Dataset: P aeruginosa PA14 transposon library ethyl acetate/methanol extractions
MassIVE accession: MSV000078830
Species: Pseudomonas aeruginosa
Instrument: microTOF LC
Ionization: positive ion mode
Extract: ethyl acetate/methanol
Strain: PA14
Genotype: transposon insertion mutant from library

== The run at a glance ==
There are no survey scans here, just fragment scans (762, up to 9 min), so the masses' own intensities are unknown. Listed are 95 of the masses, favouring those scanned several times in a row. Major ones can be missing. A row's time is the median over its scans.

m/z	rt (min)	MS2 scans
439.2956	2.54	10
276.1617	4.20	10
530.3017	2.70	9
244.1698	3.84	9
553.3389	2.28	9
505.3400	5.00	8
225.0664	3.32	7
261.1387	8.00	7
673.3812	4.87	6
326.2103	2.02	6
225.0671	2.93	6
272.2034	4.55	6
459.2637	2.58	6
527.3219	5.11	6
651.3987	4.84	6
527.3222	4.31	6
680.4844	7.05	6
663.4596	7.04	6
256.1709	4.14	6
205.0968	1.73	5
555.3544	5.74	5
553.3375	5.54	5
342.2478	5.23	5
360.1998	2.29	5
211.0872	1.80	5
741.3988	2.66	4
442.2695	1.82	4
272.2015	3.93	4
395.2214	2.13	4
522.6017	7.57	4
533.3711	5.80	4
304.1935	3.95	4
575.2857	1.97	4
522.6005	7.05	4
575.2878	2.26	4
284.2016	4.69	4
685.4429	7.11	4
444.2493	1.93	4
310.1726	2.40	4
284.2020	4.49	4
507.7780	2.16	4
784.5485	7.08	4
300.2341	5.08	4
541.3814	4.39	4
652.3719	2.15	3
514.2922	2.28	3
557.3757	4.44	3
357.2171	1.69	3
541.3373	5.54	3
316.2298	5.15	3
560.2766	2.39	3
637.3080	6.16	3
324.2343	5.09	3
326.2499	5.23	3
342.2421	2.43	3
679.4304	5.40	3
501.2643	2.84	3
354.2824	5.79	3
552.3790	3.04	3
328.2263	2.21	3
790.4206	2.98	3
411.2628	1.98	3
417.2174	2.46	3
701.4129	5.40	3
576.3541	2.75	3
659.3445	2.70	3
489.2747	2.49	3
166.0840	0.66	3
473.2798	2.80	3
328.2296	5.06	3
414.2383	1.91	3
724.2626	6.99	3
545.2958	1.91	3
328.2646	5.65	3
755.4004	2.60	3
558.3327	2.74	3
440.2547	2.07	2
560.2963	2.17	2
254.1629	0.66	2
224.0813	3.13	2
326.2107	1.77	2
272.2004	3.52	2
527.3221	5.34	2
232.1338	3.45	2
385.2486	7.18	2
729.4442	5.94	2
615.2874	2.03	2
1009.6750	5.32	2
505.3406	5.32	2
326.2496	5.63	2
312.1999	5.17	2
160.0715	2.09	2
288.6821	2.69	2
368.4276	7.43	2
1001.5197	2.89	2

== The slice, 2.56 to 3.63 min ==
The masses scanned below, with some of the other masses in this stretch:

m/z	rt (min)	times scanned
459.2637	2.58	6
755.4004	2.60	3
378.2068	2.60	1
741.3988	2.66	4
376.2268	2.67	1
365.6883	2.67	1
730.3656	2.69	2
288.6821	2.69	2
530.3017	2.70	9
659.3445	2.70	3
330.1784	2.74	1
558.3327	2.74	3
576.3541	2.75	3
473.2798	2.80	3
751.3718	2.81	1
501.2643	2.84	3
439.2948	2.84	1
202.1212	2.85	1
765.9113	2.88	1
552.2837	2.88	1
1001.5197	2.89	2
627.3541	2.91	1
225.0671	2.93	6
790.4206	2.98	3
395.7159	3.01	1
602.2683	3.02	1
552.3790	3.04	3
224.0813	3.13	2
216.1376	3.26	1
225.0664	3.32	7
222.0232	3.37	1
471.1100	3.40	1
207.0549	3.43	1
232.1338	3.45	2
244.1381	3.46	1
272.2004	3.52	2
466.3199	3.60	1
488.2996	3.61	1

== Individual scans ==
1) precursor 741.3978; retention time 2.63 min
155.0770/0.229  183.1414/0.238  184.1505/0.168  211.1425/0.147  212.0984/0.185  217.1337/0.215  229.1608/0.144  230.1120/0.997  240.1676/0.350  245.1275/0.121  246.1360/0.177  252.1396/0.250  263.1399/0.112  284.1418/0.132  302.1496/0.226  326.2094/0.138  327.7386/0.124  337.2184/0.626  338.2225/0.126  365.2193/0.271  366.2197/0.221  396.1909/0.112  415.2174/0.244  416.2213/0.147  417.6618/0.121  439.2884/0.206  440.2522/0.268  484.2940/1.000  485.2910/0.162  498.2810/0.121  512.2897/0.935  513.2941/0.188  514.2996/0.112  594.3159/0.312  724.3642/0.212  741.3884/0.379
[M+H]+ of C36H52N8O9; a weak lead is CCC(C)C(NC(=O)C1CCCN1C(=O)CNC(=O)C1CCCN1C(=O)C(N)Cc1ccccc1)C(=O)N1CCCC1C(=O)NC(CC(N)=O)C(=O)O or something close to it.
Peak formulas, by exact mass: 217.1337: C13H17N2O+; 229.1608: C16H21O+; 240.1676: C7H22N5O4+; 302.1496: C16H20N3O3+; 724.3642: C36H50N7O9+ loss of NH3; 741.3884: C36H53N8O9+ precursor

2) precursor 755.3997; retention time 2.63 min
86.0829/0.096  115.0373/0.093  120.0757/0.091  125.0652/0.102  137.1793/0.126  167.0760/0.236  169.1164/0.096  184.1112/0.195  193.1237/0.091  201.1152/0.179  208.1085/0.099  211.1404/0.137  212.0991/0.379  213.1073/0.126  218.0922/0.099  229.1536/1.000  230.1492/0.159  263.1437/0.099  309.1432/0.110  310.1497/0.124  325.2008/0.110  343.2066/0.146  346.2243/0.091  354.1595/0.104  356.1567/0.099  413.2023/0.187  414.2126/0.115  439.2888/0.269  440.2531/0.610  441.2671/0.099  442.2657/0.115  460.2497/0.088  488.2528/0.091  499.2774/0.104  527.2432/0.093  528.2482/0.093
Likely formula C33H54N8O12 ([M+H]+, ion C33H55N8O12+). A better scan would help confirm this.
Peak formulas, by exact mass: 120.0757: C3H10N3O2+; 184.1112: C13H14N+; 193.1237: C12H17O2+; 208.1085: C10H14N3O2+; 218.0922: C11H12N3O2+; 230.1492: C10H20N3O3+

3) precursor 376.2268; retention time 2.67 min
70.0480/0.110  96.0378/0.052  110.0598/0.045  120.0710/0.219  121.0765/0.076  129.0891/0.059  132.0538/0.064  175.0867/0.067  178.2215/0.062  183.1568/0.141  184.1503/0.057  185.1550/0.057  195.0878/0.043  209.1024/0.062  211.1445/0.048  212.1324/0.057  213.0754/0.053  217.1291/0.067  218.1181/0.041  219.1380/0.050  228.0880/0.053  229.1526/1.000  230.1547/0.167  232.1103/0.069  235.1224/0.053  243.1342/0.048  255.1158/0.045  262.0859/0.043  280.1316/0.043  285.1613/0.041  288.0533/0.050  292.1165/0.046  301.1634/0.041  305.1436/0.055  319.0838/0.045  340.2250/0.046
Best ion formula, uncertain: C20H30N3O4+. A better scan would help confirm this.
Peak formulas, by exact mass: 110.0598: C6H8NO+; 175.0867: C10H11N2O+; 185.1550: C11H21O2+; 211.1445: C11H19N2O2+; 218.1181: C13H16NO2+; 219.1380: C14H19O2+; 229.1526: C11H21N2O3+; 243.1342: C11H19N2O4+; 285.1613: C17H21N2O2+ loss of C3H9NO2
Chance of each structure for C20H29N3O4 [M+H]+: 25% Phe-Pro-Ile, CCC(C)C(NC(=O)C1CCCN1C(=O)C(N)Cc1ccccc1)C(=O)O; 6% CC(C)C(NC(=O)C1CCN(C(=O)C(N)Cc2ccccc2)CC1)C(=O)O; 69% none of these

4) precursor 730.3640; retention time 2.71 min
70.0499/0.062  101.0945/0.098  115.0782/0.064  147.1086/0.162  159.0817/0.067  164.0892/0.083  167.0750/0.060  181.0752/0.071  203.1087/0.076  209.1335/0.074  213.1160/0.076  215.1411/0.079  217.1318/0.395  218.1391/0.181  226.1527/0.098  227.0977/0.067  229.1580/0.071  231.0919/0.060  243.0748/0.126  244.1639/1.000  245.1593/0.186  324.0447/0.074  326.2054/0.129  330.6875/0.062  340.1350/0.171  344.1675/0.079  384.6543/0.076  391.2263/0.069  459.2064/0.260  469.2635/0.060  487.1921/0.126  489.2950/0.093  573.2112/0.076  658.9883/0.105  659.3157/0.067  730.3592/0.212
Likely formula C35H51N7O8S ([M+H]+, ion C35H52N7O8S+). A better scan would help confirm this.
Peak formulas, by exact mass: 159.0817: C11H11O+; 167.0750: C6H15O3S+; 213.1160: C9H17N4S+; 229.1580: C16H21O+; 244.1639: C11H22N3O3+; 573.2112: C26H33N6O7S+; 730.3592: C35H52N7O8S+ precursor
Chance of each structure for C35H51N7O8S [M+H]+: 16% CSCCC(NC(=O)C1CCC(=O)N1)C(=O)N1CCCC1C(=O)NC(Cc1ccccc1)C(=O)N1CCCC1C(=O)NC(CCCCN)C(=O)O (in silico); 84% none of these

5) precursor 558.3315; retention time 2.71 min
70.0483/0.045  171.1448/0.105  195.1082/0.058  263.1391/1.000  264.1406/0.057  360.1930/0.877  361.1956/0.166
[M+H]+ of C29H43N5O6; probably CC(C)C(N)C(=O)NC(C(=O)N1CCCC1C(=O)N1CCCC1C(=O)NC(Cc1ccccc1)C(=O)O)C(C)C or a near isomer. Class: Polypeptides.
Peak formulas, by exact mass: 195.1082: C5H15N4O4+; 263.1391: C14H19N2O3+; 360.1930: C19H26N3O4+

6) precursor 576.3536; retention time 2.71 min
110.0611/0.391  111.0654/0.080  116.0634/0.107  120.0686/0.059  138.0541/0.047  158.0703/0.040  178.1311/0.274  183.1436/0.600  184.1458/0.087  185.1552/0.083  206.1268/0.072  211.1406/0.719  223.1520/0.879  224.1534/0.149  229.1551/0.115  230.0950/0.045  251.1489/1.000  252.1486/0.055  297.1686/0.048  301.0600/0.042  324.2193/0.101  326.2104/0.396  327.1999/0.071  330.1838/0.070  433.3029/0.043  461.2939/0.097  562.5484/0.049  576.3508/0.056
Best ion formula, uncertain: C28H46N7O6+. A better scan would help confirm this.
Peak formulas, by exact mass: 110.0611: C6H8NO+; 158.0703: C9H8N3+; 185.1552: C11H21O2+; 211.1406: C6H19N4O4+; 229.1551: C11H21N2O3+; 252.1486: C16H18N3+; 330.1838: C18H24N3O3+; 576.3508: C28H46N7O6+ precursor
Chance of each structure for C28H45N7O6 [M+H]+: 17% CC(C)CC(NC(=O)C1CCCN1C(=O)C(CC(C)C)NC(=O)C(N)Cc1cnc[nH]1)C(=O)N1CCCC1C(=O)O; 83% none of these

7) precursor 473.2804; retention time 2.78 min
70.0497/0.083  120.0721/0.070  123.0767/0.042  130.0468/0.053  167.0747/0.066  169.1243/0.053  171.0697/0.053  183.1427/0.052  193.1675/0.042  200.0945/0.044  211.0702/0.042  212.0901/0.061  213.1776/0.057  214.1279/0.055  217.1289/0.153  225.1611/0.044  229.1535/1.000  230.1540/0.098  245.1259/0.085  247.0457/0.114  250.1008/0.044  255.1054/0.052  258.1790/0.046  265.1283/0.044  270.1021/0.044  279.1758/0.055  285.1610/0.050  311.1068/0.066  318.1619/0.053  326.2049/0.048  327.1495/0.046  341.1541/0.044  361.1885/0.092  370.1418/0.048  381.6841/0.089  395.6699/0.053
Likely formula C25H36N4O5 ([M+H]+, ion C25H37N4O5+). Class: Polypeptides. A better scan would help confirm this.
Peak formulas, by exact mass: 123.0767: C3H11N2O3+; 193.1675: C7H21N4O2+; 211.0702: C9H11N2O4+; 217.1289: C8H17N4O3+; 229.1535: C11H21N2O3+; 247.0457: C10H7N4O4+; 258.1790: C12H24N3O3+; 265.1283: C12H17N4O3+; 279.1758: C20H23O+; 326.2049: C16H28N3O4+; 327.1495: C22H19N2O+
Chance of each structure for C25H36N4O5 [M+H]+: 17% CCC(C)C(NC(=O)C1CCCN1C(=O)C(Cc1ccccc1)NC(=O)C1CCCN1)C(=O)O (in silico); 3% CC(C)CC(NC(=O)C1CCCN1C(=O)C(Cc1ccccc1)NC(=O)C1CCCN1)C(=O)O (in silico); 80% none of these

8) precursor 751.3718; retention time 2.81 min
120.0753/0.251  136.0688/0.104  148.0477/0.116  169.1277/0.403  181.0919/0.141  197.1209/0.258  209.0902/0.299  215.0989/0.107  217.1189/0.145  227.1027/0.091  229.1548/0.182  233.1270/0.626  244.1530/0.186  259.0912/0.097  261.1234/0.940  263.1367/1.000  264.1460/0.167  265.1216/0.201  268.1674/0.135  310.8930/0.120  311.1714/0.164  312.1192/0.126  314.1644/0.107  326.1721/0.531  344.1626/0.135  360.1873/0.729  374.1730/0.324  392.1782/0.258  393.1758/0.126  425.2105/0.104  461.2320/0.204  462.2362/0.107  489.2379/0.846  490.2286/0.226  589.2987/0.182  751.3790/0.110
[M+H]+ of C38H50N6O10; a weak lead is CC(C)C(NC(=O)C1CCCN1C(=O)C(N)Cc1ccc(O)cc1)C(=O)NC(CCC(=O)O)C(=O)N1CCCC1C(=O)NC(Cc1ccccc1)C(=O)O or something close to it. A better scan would help confirm this.
Peak formulas, by exact mass: 181.0919: C4H13N4O4+; 215.0989: C4H15N4O6+; 229.1548: C11H21N2O3+; 261.1234: C14H17N2O3+

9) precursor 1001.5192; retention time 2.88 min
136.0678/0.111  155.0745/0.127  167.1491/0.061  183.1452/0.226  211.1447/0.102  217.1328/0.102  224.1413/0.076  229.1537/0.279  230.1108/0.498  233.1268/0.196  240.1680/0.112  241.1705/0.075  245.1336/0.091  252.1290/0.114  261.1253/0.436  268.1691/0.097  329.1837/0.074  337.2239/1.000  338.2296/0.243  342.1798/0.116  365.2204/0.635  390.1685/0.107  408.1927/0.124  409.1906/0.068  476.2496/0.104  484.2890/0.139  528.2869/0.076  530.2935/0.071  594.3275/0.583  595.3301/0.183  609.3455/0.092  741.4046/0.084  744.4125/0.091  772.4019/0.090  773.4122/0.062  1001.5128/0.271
Likely formula C50H68N10O12 ([M+H]+, ion C50H69N10O12+). A better scan would help confirm this.
Peak formulas, by exact mass: 211.1447: C11H19N2O2+; 217.1328: C13H17N2O+; 268.1691: C18H22NO+; 1001.5128: C50H69N10O12+ precursor
Chance of each structure for C50H68N10O12 [M+H]+: 43% CCC(C)C(NC(=O)C1CCCN1C(=O)CNC(=O)C1CCCN1C(=O)C(Cc1ccccc1)NC(=O)C1CCCN1C(=O)C(N)Cc1ccc(O)cc1)C(=O)N1CCCC1C(=O)NC(CC(N)=O)C(=O)O; 57% none of these

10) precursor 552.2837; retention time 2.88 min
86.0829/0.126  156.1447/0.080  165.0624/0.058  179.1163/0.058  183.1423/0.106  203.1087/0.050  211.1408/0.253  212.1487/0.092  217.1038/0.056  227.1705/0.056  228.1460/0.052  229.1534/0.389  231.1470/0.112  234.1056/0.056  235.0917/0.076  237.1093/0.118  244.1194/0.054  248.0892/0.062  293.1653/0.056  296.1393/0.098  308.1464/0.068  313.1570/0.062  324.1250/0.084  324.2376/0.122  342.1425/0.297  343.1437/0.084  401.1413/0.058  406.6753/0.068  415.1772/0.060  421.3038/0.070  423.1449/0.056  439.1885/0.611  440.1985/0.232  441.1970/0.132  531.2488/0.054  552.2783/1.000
Best ion formula, uncertain: C27H39N5NaO6+. A better scan would help confirm this.
Peak formulas, by exact mass: 203.1087: C13H15O2+; 227.1705: C10H24N2NaO2+; 415.1772: C24H23N4O3+; 552.2783: C27H39N5NaO6+ precursor
Chance of each structure for C27H39N5O6 [M+Na]+: 4% CC(C)CC(NC(=O)C1CCCN1C(=O)C(Cc1ccccc1)NC(=O)C1CCCN1C(=O)CN)C(=O)O; 3% CCC(C)C(NC(=O)C1CCCN1C(=O)C(Cc1ccccc1)NC(=O)C1CCCN1C(=O)CN)C(=O)O; 3% CCC(C)C(NC(=O)C1CCCN1C(=O)C(Cc1ccccc1)NC(=O)CNC(=O)C1CCCN1)C(=O)O (in silico); 90% none of these

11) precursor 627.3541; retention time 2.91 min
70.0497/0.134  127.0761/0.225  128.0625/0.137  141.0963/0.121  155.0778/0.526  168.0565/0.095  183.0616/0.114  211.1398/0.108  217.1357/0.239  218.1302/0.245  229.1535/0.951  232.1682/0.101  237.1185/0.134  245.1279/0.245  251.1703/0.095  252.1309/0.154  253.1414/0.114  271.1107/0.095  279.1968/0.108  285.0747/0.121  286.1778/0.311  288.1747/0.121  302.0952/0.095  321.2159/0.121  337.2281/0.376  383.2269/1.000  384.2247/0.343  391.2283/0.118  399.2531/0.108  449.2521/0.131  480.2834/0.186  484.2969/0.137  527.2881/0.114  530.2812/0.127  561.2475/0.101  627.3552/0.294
Best ion formula, uncertain: C32H47N6O7+.
Peak formulas, by exact mass: 127.0761: C7H11O2+; 168.0565: C10H6N3+; 211.1398: C6H19N4O4+; 217.1357: C13H17N2O+; 229.1535: C11H21N2O3+; 237.1185: C7H17N4O5+; 245.1279: C14H17N2O2+; 251.1703: C9H23N4O4+; 252.1309: C7H18N5O5+; 279.1968: C17H27O3+; 288.1747: C21H22N+; 337.2281: C22H29N2O+; 527.2881: C28H39N4O6+; 627.3552: C32H47N6O7+ precursor
Chance of each structure for C32H46N6O7 [M+H]+: 38% Isoleucine, L-prolyl-phenylalanyl-prolylglycyl-prolyl-, CCC(C)C(NC(=O)C1CCCN1C(=O)CNC(=O)C1CCCN1C(=O)C(Cc1ccccc1)NC(=O)C1CCCN1)C(=O)O; 62% none of these

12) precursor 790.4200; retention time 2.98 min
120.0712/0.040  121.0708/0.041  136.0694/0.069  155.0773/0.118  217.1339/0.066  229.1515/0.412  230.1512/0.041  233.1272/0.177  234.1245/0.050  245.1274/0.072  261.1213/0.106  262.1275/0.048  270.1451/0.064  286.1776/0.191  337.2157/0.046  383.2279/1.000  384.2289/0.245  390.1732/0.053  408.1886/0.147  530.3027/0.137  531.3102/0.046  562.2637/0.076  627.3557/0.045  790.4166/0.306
[M+H]+ of C41H55N7O9; a weak lead is CCC(C)C(NC(=O)C1CCCN1C(=O)CNC(=O)C1CCCN1C(=O)C(Cc1ccccc1)NC(=O)C1CCCN1C(=O)C(N)Cc1ccc(O)cc1)C(=O)O or something close to it.
Peak formulas, by exact mass: 217.1339: C13H17N2O+; 234.1245: C12H16N3O2+; 245.1274: C14H17N2O2+; 790.4166: C41H56N7O9+ precursor

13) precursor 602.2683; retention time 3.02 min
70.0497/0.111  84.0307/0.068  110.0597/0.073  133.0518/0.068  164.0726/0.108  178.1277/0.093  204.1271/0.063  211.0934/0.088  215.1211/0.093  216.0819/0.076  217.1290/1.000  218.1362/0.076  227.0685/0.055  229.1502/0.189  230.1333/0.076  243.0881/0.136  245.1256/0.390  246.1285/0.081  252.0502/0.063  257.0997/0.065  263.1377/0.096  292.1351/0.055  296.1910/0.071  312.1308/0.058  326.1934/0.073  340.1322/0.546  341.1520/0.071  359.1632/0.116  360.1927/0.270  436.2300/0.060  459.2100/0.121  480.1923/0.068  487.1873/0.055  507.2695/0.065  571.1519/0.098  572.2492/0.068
Likely formula C29H39N5O7S ([M+H]+, ion C29H40N5O7S+). A better scan would help confirm this.
Peak formulas, by exact mass: 110.0597: C6H8NO+; 133.0518: C6H5N4+; 204.1271: C7H18N5S+; 211.0934: C6H15N2O6+; 215.1211: C10H19N2OS+; 217.1290: C8H17N4O3+; 229.1502: C10H21N4S+; 230.1333: C10H20N3OS+; 487.1873: C25H31N2O6S+; 572.2492: C28H38N5O6S+ loss of CH2O
Chance of each structure for C29H39N5O7S [M+H]+: 18% CSCCC(NC(=O)C1CCC(=O)N1)C(=O)N1CCCC1C(=O)NC(Cc1ccccc1)C(=O)N1CCCC1C(=O)O (in silico); 82% none of these

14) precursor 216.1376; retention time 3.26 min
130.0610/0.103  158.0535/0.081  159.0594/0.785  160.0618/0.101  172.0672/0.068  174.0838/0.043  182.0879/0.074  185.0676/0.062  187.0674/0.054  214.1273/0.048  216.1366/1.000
Best ion formula, uncertain: C14H18NO+. A better scan would help confirm this.

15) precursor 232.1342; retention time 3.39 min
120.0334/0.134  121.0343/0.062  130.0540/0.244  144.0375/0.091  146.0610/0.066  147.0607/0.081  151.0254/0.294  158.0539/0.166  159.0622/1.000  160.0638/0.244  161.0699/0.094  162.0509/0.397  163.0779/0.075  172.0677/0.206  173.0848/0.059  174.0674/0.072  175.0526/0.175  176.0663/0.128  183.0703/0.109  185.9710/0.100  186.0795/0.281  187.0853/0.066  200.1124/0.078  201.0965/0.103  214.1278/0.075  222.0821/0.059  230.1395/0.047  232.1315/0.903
The ion is C14H18NO2+. A better scan would help confirm this. Much of the strong signal is not assigned to this ion.

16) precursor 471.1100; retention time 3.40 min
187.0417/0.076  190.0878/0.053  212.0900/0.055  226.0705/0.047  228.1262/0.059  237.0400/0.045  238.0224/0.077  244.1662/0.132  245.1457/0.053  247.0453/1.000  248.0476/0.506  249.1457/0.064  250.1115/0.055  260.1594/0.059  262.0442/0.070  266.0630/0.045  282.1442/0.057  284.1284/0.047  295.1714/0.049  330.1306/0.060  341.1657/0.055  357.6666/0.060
Best ion formula, uncertain: C26H16N4NaO4+. A better scan would help confirm this.
Peak formulas, by exact mass: 330.1306: C25H16N+

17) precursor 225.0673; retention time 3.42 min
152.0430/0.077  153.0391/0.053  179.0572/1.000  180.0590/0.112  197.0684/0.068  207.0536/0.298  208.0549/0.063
Best ion formula, uncertain: C13H9N2O2+. A better scan would help confirm this. Much of the strong signal is not assigned to this ion.

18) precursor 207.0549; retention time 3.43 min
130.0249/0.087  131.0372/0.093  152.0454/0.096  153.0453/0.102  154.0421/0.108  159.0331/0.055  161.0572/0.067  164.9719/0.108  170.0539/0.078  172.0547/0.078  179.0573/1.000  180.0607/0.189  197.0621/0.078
Best ion formula, uncertain: C13H7N2O+. A better scan would help confirm this.

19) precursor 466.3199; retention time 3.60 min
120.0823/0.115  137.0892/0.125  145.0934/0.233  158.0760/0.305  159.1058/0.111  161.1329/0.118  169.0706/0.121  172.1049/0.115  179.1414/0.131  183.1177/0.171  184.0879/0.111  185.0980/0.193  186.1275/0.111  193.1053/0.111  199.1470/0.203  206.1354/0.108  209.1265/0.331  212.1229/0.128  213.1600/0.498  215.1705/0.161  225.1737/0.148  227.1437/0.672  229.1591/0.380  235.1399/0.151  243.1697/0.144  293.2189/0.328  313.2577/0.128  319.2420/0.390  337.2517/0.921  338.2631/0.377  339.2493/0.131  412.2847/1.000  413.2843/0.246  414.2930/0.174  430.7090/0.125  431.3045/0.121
[M+H]+ of C26H43NO6; probably glycocholic acid, CC(CCC(=O)NCC(=O)O)C1CCC2C3C(O)CC4CC(O)CCC4(C)C3CC(O)C12C or a near isomer. Class: Steroids and steroid derivatives.
Peak formulas, by exact mass: 120.0823: C8H10N+; 161.1329: C12H17+; 169.0706: C5H13O6+; 179.1414: C12H19O+; 183.1177: C14H15+; 185.0980: C13H13O+; 186.1275: C13H16N+; 193.1053: C8H17O5+; 199.1470: C15H19+; 227.1437: C16H19O+; 229.1591: C16H21O+; 319.2420: C24H31+; 337.2517: C24H33O+; 339.2493: C20H35O4+; 412.2847: C26H38NO3+ loss of 3 H2O

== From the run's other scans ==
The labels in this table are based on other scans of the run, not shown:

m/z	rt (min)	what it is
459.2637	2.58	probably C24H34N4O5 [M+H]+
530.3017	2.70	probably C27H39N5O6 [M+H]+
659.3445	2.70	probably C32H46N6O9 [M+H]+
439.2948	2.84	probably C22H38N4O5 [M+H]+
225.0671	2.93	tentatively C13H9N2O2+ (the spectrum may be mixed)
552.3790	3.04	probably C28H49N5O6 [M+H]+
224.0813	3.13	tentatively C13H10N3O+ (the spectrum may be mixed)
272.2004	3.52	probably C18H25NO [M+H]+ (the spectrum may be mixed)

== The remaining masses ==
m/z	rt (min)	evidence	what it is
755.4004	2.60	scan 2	probably C33H54N8O12 [M+H]+
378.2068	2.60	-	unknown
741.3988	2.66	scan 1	tentatively CCC(C)C(NC(=O)C1CCCN1C(=O)CNC(=O)C1CCCN1C(=O)C(N)Cc1ccccc1)C(=O)N1CCCC1C(=O)NC(CC(N)=O)C(=O)O or an isomer, C36H52N8O9 [M+H]+
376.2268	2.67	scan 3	tentatively C20H30N3O4+
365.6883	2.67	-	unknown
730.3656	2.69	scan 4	probably C35H51N7O8S [M+H]+
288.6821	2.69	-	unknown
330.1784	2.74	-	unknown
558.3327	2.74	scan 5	likely CC(C)C(N)C(=O)NC(C(=O)N1CCCC1C(=O)N1CCCC1C(=O)NC(Cc1ccccc1)C(=O)O)C(C)C or an isomer, C29H43N5O6 [M+H]+
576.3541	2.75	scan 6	tentatively C28H46N7O6+
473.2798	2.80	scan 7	probably C25H36N4O5 [M+H]+
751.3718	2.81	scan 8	tentatively CC(C)C(NC(=O)C1CCCN1C(=O)C(N)Cc1ccc(O)cc1)C(=O)NC(CCC(=O)O)C(=O)N1CCCC1C(=O)NC(Cc1ccccc1)C(=O)O or an isomer, C38H50N6O10 [M+H]+
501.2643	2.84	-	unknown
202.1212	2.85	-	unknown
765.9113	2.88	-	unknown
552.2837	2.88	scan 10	tentatively C27H39N5NaO6+
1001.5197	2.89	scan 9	probably C50H68N10O12 [M+H]+
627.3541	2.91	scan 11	tentatively C32H47N6O7+
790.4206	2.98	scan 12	tentatively CCC(C)C(NC(=O)C1CCCN1C(=O)CNC(=O)C1CCCN1C(=O)C(Cc1ccccc1)NC(=O)C1CCCN1C(=O)C(N)Cc1ccc(O)cc1)C(=O)O or an isomer, C41H55N7O9 [M+H]+
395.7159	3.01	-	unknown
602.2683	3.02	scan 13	probably C29H39N5O7S [M+H]+
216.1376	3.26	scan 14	tentatively C14H18NO+
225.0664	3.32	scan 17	tentatively C13H9N2O2+ (the spectrum may be mixed)
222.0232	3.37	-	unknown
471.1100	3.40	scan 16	tentatively C26H16N4NaO4+
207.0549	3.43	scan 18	tentatively C13H7N2O+
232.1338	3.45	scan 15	probably C14H18NO2+ (the spectrum may be mixed)
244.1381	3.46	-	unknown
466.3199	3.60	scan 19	likely glycocholic acid or an isomer, C26H43NO6 [M+H]+
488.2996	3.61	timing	probably [M+Na]+ of the molecule that gives 466.3199 (likely glycocholic acid or an isomer)

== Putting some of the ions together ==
- At 3.60 min, 2 masses probably come from one molecule, likely glycocholic acid or an isomer (C26H43NO6): 466.3199 [M+H]+ and 488.2996 [M+Na]+.